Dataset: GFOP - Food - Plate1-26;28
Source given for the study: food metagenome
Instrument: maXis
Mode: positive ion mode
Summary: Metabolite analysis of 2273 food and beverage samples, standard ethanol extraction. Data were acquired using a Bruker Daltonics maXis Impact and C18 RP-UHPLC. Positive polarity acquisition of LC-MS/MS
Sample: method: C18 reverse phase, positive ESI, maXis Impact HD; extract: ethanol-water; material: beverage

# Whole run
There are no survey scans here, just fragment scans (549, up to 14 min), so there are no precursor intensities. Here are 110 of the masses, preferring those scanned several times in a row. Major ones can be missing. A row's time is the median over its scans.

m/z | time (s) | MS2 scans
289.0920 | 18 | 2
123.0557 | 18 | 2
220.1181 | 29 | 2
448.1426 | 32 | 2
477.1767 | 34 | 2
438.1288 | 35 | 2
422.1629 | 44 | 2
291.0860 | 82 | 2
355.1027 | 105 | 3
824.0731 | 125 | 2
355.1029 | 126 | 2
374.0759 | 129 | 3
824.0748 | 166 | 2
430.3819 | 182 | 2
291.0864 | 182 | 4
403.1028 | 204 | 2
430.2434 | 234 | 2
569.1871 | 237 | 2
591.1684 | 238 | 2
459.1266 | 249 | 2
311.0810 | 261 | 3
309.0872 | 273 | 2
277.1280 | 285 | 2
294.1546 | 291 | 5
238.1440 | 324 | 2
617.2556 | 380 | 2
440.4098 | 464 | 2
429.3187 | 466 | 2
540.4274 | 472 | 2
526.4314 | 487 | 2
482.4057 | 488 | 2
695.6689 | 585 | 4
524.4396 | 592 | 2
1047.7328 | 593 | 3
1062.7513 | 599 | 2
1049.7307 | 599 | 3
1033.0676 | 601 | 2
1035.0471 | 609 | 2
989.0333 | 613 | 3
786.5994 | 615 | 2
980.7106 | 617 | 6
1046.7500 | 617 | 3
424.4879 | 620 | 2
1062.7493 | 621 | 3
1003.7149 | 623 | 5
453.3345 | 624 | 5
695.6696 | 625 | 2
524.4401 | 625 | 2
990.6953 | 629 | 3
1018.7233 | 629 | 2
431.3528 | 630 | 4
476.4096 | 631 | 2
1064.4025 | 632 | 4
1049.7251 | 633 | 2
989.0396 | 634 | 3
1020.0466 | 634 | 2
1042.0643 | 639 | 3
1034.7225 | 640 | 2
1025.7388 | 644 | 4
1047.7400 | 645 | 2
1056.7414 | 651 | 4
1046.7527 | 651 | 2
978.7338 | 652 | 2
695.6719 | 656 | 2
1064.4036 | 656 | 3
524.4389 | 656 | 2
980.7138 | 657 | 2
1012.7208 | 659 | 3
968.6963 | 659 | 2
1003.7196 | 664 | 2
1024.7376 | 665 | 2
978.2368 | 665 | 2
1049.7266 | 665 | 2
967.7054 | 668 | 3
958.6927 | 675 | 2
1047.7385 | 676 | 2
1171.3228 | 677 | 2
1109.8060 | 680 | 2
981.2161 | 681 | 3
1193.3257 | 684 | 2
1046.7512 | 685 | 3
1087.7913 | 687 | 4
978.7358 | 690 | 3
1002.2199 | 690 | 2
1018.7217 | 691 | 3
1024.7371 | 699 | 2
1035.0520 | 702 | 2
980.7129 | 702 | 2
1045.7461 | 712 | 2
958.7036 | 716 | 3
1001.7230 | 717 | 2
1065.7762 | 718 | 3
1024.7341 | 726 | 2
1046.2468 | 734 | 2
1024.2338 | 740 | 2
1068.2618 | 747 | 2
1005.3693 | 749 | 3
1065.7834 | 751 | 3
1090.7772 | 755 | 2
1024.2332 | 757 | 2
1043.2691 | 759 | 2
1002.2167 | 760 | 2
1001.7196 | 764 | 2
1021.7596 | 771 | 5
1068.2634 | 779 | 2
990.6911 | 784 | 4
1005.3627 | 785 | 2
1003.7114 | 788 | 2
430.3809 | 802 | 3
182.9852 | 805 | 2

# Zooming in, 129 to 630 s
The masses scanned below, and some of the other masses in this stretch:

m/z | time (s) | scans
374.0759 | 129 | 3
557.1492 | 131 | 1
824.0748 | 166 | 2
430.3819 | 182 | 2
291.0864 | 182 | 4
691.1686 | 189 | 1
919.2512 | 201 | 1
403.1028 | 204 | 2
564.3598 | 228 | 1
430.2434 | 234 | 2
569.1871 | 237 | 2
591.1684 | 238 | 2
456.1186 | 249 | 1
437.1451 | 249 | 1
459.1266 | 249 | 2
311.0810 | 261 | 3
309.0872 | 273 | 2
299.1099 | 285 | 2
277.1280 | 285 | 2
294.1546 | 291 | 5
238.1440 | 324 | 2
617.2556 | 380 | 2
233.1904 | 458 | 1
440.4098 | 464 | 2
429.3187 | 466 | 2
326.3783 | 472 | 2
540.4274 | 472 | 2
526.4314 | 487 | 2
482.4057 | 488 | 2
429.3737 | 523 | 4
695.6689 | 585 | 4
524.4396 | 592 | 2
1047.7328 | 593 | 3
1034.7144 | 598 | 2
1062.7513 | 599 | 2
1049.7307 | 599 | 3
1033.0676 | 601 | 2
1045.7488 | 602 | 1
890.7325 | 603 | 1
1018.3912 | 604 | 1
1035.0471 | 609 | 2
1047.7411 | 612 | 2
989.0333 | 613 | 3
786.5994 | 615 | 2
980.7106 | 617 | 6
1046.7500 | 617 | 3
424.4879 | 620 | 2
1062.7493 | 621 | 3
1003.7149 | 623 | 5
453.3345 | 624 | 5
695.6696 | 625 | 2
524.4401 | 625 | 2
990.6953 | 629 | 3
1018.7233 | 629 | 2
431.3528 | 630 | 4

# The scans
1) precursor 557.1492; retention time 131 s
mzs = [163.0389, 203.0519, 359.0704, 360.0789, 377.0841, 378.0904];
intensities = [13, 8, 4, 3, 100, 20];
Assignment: Formula candidates: C18H30N4O14P+ 0.12. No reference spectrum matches.

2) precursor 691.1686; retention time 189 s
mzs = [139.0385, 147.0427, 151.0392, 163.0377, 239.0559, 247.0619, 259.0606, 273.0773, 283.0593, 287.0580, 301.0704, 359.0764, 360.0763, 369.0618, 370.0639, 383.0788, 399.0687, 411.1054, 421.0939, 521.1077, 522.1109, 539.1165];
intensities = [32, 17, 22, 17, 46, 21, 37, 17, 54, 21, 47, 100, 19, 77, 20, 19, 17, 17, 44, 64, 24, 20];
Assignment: C35H31O15+; most likely C35H30O15 as [M+H]+. No structure assigned. (p = 0.89).
Annotated peaks:
  139.0385: C7H7O3+
  151.0392: C8H7O3+
  239.0559: C11H11O6+
  247.0619: C13H11O5+
  259.0606: C14H11O5+
  273.0773: C15H13O5+
  301.0704: C16H13O6+
  359.0764: C18H15O8+
  369.0618: C19H13O8+
  383.0788: C20H15O8+
  421.0939: C23H17O8+
  521.1077: C27H21O11+
  539.1165: C34H19O7+

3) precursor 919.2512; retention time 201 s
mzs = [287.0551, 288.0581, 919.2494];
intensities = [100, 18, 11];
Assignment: Tentatively COc1cc(C=CC(=O)OCC2OC(Oc3cc4c(OC5OC(CO)C(O)C(O)C5O)cc(O)cc4[o+]c3-c3ccc(O)c(O)c3)C(OC3OCC(O)C(O)C3O)C(O)C2O)ccc1O or a related isomer (C42H47O23, [M]+). (p = 0.52). Likely class: Flavonoids.
Annotated peaks:
  287.0551: C15H11O6+
  919.2494: precursor
Structure candidates for C42H47O23 [M]+, most likely first:
  COc1cc(C=CC(=O)OCC2OC(Oc3cc4c(OC5OC(CO)C(O)C(O)C5O)cc(O)cc4[o+]c3-c3ccc(O)c(O)c3)C(OC3OCC(O)C(O)C3O)C(O)C2O)ccc1O 14%
  COc1cc(C=CC(=O)OCC2OC(OCC3OC(Oc4cc5c(O)cc(O)cc5[o+]c4-c4ccc(O)c(O)c4)C(OCC4OC(O)C(O)C4O)C(O)C3O)C(O)C(O)C2O)ccc1O 8%
  Cyanidin 3-xylosyl(feruloylglucosyl)galactoside, COc1cc(C=CC(=O)OCC2OC(OCC3OC(Oc4cc5c(O)cc(O)cc5[o+]c4-c4ccc(O)c(O)c4)C(OC4OCC(O)C(O)C4O)C(O)C3O)C(O)C(O)C2O)ccc1O 7%
  none of these 71%

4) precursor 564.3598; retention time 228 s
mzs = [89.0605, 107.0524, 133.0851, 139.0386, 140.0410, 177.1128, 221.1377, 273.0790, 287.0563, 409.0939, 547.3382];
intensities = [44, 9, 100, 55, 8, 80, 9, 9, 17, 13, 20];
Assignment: [M+NH4]+ of C24H50O13, probably dodecaethylene glycol, OCCOCCOCCOCCOCCOCCOCCOCCOCCOCCOCCOCCO. (p = 0.76). Likely class: Organooxygen compounds.
Annotated peaks:
  89.0605: C4H9O2+ (piece *CCOCCO)
  139.0386: C7H7O3+
Structure candidates for C24H50O13 [M+NH4]+, most likely first:
  dodecaethylene glycol, OCCOCCOCCOCCOCCOCCOCCOCCOCCOCCOCCOCCO 76%
  none of these 24%

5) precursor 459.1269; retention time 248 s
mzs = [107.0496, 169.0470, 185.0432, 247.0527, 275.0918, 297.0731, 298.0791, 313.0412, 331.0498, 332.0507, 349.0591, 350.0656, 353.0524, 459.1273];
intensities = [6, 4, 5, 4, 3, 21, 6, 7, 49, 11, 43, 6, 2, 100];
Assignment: The ion is C21H24NaO10+.

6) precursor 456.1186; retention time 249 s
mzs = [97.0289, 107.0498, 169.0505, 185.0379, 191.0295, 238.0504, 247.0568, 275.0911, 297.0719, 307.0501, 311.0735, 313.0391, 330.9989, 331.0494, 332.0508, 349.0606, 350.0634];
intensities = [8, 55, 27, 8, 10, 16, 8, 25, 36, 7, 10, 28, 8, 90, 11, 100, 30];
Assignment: By mass alone: 107.0498 C7H7O+, 97.0289 C5H5O2+. No formula scored well. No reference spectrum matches.

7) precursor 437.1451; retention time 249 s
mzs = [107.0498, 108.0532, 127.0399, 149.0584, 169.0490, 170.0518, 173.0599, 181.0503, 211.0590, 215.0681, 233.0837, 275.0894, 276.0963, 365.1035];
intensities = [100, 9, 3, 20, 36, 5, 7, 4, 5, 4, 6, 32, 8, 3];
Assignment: Level 2: Phloridzin | C21H24O10 | [M+H]+ | O=C(CCc1ccc(O)cc1)c1c(O)cc(O)cc1OC1OC(CO)C(O)C(O)C1O The spectrum does not separate it from Trilobatin (O=C(CCc1ccc(O)cc1)c1c(O)cc(OC2OC(CO)C(O)C(O)C2O)cc1O). Class: Flavonoids.
Annotated peaks:
  107.0498: C7H7O+
  127.0399: C6H7O3+
  169.0490: C8H9O4+
  173.0599: C11H9O2+
  181.0503: C9H9O4+
  365.1035: C21H17O6+

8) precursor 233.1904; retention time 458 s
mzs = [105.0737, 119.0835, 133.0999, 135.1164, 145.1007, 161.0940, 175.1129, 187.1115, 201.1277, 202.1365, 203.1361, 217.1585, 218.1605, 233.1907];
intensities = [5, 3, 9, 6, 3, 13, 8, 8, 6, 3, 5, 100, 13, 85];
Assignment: Tentative composition C16H25O+. This ion alone may not settle the call. (p = 0.73).
Annotated peaks:
  135.1164: C10H15+ (C6H10O lost)
  175.1129: C12H15O+ (C4H10 lost)
  217.1585: C15H21O+ (CH4 lost)
  233.1907: precursor

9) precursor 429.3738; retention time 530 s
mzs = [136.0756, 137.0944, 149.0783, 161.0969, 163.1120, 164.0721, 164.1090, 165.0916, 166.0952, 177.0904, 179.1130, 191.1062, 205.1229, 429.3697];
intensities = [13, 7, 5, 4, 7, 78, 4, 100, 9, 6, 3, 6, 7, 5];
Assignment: Tentative composition C29H49O2+. (p = 0.65).
Annotated peaks:
  163.1120: C11H15O+
  165.0916: C10H13O2+
  191.1062: C12H15O2+
  205.1229: C13H17O2+
  429.3697: precursor

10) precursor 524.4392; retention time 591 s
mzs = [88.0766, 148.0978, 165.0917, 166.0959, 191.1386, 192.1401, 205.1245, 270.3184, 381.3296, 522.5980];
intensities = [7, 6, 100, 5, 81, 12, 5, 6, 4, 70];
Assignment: By mass alone: 148.0978 C6H14NO3+, 88.0766 C4H10NO+. No formula scored well. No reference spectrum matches.

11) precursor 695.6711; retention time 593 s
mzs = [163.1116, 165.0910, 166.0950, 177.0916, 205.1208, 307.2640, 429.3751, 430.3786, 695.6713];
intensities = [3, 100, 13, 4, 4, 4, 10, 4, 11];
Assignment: Formula candidates: C48H87O2+ 0.90. If right, neutral C48H86O2, [M+H]+. Assuming C48H87O2+: fragment formulas: 429.3751 C29H49O2+, 165.0910 C10H13O2+. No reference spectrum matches.

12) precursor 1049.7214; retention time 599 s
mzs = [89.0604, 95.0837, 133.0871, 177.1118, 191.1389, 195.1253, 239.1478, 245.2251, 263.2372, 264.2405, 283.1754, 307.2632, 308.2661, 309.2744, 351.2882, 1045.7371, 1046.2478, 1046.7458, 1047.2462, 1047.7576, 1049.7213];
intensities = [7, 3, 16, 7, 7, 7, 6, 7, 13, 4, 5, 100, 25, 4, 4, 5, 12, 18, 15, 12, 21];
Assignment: By mass alone: 89.0604 C4H9O2+. No formula scored well. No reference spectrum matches.

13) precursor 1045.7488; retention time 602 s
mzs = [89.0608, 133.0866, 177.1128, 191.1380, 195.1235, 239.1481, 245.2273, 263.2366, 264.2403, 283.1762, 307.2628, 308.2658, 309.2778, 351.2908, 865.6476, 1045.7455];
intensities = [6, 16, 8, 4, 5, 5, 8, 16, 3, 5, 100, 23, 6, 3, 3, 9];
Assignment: By mass alone: 89.0608 C4H9O2+. No formula scored well. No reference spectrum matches.

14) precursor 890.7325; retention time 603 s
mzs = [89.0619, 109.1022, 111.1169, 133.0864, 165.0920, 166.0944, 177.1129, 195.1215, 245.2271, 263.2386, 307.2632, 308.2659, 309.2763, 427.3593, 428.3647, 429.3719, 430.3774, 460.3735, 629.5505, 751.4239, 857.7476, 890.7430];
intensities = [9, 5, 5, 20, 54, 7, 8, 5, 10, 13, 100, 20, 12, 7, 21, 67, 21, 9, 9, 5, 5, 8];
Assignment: By mass alone: 165.0920 C10H13O2+, 111.1169 C8H15+, 109.1022 C8H13+. No formula scored well. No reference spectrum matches.

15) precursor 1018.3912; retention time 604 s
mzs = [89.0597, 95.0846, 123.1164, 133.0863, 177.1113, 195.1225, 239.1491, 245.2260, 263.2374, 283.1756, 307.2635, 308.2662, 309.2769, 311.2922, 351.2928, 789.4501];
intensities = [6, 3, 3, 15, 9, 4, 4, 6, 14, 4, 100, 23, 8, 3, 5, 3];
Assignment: By mass alone: 89.0597 C4H9O2+. No formula scored well. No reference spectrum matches.

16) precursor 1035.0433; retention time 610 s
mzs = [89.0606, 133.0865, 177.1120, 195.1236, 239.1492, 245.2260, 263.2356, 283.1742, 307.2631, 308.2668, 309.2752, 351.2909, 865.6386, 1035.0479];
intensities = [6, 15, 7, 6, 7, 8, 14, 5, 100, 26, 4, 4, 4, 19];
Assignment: By mass alone: 89.0606 C4H9O2+. No formula scored well. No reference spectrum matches.

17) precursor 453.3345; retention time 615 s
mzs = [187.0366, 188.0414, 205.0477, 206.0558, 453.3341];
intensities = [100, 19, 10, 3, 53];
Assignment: Tentative composition C28H46NaO3+. (p = 0.58).
Annotated peaks:
  187.0366: C9H8NaO3+
  453.3341: precursor
Structure candidates for C28H46O3 [M+Na]+, most likely first:
  Cc1c(O)cc2c(c1C=O)OC(C)(CCCC(C)CCCC(C)CCCC(C)C)CC2 11%
  Cc1cc(O)c(C=O)c2c1OC(C)(CCCC(C)CCCC(C)CCCC(C)C)CC2 10%
  CC(=O)c1c(O)ccc2c1OC(C)(CCCC(C)CCCC(C)CCCC(C)C)CC2 6%
  CC(=O)c1cc2c(cc1O)OC(C)(CCCC(C)CCCC(C)CCCC(C)C)CC2 4%
  none of these 69%

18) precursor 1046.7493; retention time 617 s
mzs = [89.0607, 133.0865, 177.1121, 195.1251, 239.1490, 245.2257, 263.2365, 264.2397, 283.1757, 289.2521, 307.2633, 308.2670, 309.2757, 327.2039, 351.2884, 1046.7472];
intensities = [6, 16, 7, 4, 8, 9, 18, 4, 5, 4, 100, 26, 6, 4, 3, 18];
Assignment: By mass alone: 89.0607 C4H9O2+. No formula scored well. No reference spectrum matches.

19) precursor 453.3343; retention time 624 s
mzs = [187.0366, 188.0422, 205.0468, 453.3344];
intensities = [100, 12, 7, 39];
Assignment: Tentative composition C28H46NaO3+. (p = 0.58).
Annotated peaks:
  187.0366: C9H8NaO3+
  453.3344: precursor
Structure candidates for C28H46O3 [M+Na]+, most likely first:
  Cc1c(O)cc2c(c1C=O)OC(C)(CCCC(C)CCCC(C)CCCC(C)C)CC2 11%
  Cc1cc(O)c(C=O)c2c1OC(C)(CCCC(C)CCCC(C)CCCC(C)C)CC2 10%
  CC(=O)c1c(O)ccc2c1OC(C)(CCCC(C)CCCC(C)CCCC(C)C)CC2 6%
  CC(=O)c1cc2c(cc1O)OC(C)(CCCC(C)CCCC(C)CCCC(C)C)CC2 4%
  none of these 69%

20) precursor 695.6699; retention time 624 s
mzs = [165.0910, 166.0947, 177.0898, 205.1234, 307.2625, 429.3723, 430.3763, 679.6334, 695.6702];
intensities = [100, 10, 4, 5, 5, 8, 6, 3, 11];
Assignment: Formula candidates: C48H87O2+ 0.88. If right, neutral C48H86O2, [M+H]+. Assuming C48H87O2+: peaks explained: 429.3723 C29H49O2+, 205.1234 C13H17O2+, 165.0910 C10H13O2+. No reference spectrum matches.

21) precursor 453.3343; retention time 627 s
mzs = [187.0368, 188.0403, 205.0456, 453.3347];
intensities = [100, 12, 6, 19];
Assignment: Tentative composition C28H46NaO3+. (p = 0.58).
Annotated peaks:
  187.0368: C9H8NaO3+
  453.3347: precursor
Structure candidates for C28H46O3 [M+Na]+, most likely first:
  Cc1c(O)cc2c(c1C=O)OC(C)(CCCC(C)CCCC(C)CCCC(C)C)CC2 11%
  Cc1cc(O)c(C=O)c2c1OC(C)(CCCC(C)CCCC(C)CCCC(C)C)CC2 10%
  CC(=O)c1c(O)ccc2c1OC(C)(CCCC(C)CCCC(C)CCCC(C)C)CC2 6%
  CC(=O)c1cc2c(cc1O)OC(C)(CCCC(C)CCCC(C)CCCC(C)C)CC2 4%
  none of these 69%

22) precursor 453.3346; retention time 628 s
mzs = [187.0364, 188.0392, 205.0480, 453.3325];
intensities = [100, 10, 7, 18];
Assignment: Tentative composition C28H46NaO3+. (p = 0.58).
Annotated peaks:
  187.0364: C9H8NaO3+
  453.3325: precursor
Structure candidates for C28H46O3 [M+Na]+, most likely first:
  Cc1c(O)cc2c(c1C=O)OC(C)(CCCC(C)CCCC(C)CCCC(C)C)CC2 11%
  Cc1cc(O)c(C=O)c2c1OC(C)(CCCC(C)CCCC(C)CCCC(C)C)CC2 10%
  CC(=O)c1c(O)ccc2c1OC(C)(CCCC(C)CCCC(C)CCCC(C)C)CC2 6%
  CC(=O)c1cc2c(cc1O)OC(C)(CCCC(C)CCCC(C)CCCC(C)C)CC2 4%
  none of these 69%

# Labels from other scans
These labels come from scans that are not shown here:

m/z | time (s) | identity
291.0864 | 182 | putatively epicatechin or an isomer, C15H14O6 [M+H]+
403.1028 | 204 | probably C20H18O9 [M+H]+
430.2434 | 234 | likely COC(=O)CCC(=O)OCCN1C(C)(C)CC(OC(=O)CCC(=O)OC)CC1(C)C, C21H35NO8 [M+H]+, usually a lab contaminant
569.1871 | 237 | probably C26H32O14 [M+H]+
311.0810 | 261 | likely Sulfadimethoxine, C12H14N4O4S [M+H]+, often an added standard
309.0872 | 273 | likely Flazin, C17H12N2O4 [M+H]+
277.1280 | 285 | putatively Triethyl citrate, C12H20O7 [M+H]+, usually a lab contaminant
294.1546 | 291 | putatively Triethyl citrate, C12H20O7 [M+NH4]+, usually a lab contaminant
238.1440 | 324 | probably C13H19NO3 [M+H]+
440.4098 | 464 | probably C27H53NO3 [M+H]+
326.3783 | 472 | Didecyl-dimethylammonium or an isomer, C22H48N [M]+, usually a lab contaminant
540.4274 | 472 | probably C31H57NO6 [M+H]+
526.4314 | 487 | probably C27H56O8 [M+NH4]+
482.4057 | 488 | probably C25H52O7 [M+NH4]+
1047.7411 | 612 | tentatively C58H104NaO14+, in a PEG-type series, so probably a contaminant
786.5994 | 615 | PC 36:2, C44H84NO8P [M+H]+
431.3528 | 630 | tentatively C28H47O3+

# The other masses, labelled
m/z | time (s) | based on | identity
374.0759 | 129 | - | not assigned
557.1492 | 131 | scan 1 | not assigned
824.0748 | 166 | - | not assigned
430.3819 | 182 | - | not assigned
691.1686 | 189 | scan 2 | probably C35H30O15 [M+H]+
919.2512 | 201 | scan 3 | tentatively COc1cc(C=CC(=O)OCC2OC(Oc3cc4c(OC5OC(CO)C(O)C(O)C5O)cc(O)cc4[o+]c3-c3ccc(O)c(O)c3)C(OC3OCC(O)C(O)C3O)C(O)C2O)ccc1O or an isomer, C42H47O23 [M]+
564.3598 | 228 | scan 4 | likely dodecaethylene glycol, C24H50O13 [M+NH4]+, usually a lab contaminant
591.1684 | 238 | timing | probably [M+Na]+ of the molecule that gives 569.1871 (C26H32O14)
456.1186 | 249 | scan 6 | not assigned
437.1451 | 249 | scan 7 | putatively Phloridzin or an isomer, C21H24O10 [M+H]+
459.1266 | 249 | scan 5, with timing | probably [M+Na]+ of the molecule that gives 437.1451 (putatively Phloridzin or an isomer)
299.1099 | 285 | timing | probably [M+Na]+ of the molecule that gives 277.1280 (putatively Triethyl citrate), usually a lab contaminant
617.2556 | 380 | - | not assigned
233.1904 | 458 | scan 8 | tentatively C16H25O+
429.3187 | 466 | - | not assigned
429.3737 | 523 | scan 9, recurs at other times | tentatively C29H49O2+ (perhaps background, or a peak's tail)
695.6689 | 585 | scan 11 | not assigned
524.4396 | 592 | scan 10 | not assigned
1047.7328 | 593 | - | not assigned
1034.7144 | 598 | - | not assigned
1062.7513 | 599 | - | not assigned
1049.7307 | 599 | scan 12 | not assigned
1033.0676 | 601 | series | probably a PEG-type polymer or detergent, in a series with steps of C2H4O
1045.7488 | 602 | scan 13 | not assigned
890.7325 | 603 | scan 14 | not assigned
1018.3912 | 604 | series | probably a PEG-type polymer or detergent, in a series with steps of C2H4O
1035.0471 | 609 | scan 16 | not assigned
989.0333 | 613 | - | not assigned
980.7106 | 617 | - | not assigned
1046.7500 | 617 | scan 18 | not assigned
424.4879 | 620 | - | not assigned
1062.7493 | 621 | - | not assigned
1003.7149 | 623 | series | probably a PEG-type polymer or detergent, in a series with steps of C2H4O
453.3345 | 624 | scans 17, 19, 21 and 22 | tentatively C28H46NaO3+
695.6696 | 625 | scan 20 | not assigned
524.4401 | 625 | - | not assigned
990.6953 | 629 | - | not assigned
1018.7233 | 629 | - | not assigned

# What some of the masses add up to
- At 237 s, 2 masses probably come from one molecule, C26H32O14: 569.1871 [M+H]+ and 591.1684 [M+Na]+.
- At 249 s, 2 masses probably come from one molecule, putatively Phloridzin or an isomer (C21H24O10): 437.1451 [M+H]+ and 459.1266 [M+Na]+.
- At 285 s, 2 masses probably come from one molecule, putatively Triethyl citrate (C12H20O7), usually a lab contaminant: 277.1280 [M+H]+ and 299.1099 [M+Na]+.